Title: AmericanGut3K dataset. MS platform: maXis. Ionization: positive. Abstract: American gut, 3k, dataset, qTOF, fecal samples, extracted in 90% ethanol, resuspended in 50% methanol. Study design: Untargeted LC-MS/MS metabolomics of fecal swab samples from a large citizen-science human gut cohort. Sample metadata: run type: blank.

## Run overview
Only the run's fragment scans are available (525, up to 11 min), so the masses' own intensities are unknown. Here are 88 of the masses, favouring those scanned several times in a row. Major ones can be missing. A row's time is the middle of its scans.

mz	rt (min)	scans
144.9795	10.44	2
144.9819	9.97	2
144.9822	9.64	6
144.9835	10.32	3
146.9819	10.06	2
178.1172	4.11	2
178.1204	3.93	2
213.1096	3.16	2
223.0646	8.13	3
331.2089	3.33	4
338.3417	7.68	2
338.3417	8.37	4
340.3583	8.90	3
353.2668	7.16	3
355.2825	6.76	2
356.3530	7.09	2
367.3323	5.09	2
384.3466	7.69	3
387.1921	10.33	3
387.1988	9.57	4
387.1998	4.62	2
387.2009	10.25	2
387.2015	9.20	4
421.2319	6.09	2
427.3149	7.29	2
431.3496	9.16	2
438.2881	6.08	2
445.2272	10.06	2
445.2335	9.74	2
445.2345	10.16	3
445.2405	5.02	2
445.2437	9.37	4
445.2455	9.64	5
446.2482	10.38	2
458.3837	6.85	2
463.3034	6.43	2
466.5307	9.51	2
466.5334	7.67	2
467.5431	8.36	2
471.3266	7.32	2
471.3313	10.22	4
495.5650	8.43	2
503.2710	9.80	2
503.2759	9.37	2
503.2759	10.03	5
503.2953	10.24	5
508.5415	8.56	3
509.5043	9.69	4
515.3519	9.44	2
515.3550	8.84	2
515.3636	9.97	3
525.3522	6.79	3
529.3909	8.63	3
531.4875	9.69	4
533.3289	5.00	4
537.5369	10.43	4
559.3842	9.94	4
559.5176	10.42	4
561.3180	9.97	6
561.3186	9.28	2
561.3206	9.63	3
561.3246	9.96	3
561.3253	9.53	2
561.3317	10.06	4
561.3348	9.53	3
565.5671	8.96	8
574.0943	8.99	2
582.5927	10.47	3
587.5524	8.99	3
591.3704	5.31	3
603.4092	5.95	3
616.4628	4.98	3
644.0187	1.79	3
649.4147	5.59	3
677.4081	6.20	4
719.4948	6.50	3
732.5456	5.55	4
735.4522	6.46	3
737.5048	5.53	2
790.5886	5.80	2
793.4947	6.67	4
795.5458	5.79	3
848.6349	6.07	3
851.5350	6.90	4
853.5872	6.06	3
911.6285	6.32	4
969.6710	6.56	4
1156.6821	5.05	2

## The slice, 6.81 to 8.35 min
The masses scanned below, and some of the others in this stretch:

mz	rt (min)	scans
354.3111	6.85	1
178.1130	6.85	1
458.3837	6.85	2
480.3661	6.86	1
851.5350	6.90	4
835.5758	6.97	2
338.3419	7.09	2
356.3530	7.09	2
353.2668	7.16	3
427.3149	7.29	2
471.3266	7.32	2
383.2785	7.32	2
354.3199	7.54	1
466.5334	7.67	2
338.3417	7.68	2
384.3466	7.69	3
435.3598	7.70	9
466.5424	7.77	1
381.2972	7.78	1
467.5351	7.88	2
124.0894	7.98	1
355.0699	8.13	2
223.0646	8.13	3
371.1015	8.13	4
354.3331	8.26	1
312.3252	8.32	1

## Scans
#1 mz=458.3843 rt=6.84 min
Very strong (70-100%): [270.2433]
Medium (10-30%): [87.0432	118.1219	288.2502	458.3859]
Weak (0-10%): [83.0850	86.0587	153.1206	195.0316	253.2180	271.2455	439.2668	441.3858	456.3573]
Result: Best ion formula, uncertain: C26H52NO5+.
Peaks: m/z 458.3859 C26H52NO5+ precursor; m/z 270.2433 C16H32NO2+; m/z 118.1219 C6H16NO+; m/z 87.0432 C4H7O2+; m/z 83.0850 C6H11+

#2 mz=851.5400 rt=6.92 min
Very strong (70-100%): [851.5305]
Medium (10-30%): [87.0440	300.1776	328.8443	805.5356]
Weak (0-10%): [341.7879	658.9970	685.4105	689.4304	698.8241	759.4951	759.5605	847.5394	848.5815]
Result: Neutral losses: CH2O2 to 805.5356. Fragments with one fitting formula: 87.0440 C4H7O2+. Formula: undetermined. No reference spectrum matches.

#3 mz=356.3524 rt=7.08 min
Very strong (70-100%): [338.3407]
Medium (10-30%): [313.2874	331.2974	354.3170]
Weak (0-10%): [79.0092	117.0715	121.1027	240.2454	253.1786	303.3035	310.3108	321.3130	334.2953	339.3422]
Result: C22H46NO2+; most likely C22H45NO2 as [M+H]+. No structure assigned.
Peaks: m/z 338.3407 C22H44NO+ (H2O lost); m/z 321.3130 C22H41O+ (H2O + NH3 lost); m/z 310.3108 C20H40NO+ (C2H6O lost); m/z 303.3035 C22H39+ (2 H2O + NH3 lost)

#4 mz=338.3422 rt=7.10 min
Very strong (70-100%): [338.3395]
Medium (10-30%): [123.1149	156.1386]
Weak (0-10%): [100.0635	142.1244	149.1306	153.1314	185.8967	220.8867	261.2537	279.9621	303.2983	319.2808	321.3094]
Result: Best ion formula, uncertain: C22H44NO+.

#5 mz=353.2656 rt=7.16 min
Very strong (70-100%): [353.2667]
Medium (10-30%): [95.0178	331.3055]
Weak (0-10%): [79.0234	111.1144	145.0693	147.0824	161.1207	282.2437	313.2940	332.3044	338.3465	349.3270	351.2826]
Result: Composition C19H38NaO4+; not identified further. This ion alone may not settle the call.

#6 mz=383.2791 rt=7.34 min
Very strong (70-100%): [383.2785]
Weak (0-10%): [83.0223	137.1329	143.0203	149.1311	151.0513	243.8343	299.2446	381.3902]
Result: Best ion formula, uncertain: C22H39O5+. A better scan would help confirm this.

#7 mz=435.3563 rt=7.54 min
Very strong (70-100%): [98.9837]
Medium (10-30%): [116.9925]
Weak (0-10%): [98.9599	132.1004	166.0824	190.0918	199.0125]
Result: [M+Na]+ of C24H48N2O3; a weak lead is 2-amino-6-(octadecanoylamino)hexanoic acid, CCCCCCCCCCCCCCCCCC(=O)NCCCCC(N)C(=O)O or something close to it. A better scan would help confirm this.

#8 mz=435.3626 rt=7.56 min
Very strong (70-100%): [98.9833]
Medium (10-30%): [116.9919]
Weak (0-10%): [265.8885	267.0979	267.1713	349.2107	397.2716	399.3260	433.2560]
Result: [M+H]+ of C24H51O4P; best candidate, uncertain: Tris(2-ethylhexyl)phosphate, CCCCC(CC)COP(=O)(OCC(CC)CCCC)OCC(CC)CCCC. Likely class: Organic phosphoric acids and derivatives.
Peaks: m/z 267.1713 C12H28O4P+; m/z 98.9833 H4O4P+
Candidates for C24H51O4P [M+H]+, with the chance of each: Tris(2-ethylhexyl)phosphate, CCCCC(CC)COP(=O)(OCC(CC)CCCC)OCC(CC)CCCC 0.67; dodecyl dihexyl phosphate, CCCCCCCCCCCCOP(=O)(OCCCCCC)OCCCCCC 0.05; something else 0.28

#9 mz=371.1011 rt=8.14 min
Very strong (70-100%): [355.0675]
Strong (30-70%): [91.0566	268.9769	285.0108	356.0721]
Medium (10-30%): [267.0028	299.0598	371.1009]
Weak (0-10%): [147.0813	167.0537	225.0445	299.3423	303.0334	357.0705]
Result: Likely siloxane background ion.

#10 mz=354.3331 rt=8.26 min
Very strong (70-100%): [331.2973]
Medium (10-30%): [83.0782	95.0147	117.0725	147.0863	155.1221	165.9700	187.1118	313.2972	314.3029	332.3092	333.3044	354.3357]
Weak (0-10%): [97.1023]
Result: Formula: undetermined. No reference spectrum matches.

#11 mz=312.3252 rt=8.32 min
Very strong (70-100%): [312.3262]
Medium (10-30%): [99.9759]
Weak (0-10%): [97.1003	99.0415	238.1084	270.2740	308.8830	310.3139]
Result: Best ion formula, uncertain: C20H42NO+. A better scan would help confirm this.

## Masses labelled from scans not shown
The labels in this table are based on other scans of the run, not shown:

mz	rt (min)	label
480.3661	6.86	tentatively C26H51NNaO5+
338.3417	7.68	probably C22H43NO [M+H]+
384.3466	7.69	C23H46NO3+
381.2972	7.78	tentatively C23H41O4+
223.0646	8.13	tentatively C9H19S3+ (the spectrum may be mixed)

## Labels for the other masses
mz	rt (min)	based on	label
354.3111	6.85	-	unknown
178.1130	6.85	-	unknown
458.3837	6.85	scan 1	tentatively C26H52NO5+
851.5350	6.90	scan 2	unknown
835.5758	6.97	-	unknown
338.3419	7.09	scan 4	tentatively C22H44NO+
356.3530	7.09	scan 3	probably C22H45NO2 [M+H]+
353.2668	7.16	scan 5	probably C19H38NaO4+
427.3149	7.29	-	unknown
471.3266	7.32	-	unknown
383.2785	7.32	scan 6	tentatively C22H39O5+
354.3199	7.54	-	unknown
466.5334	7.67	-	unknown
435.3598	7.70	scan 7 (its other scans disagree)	tentatively 2-amino-6-(octadecanoylamino)hexanoic acid or an isomer, C24H48N2O3 [M+Na]+
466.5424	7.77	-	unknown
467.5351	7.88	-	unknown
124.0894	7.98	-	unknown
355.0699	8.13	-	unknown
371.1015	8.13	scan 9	probably a siloxane background ion
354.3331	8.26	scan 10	unknown
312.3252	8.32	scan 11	tentatively C20H42NO+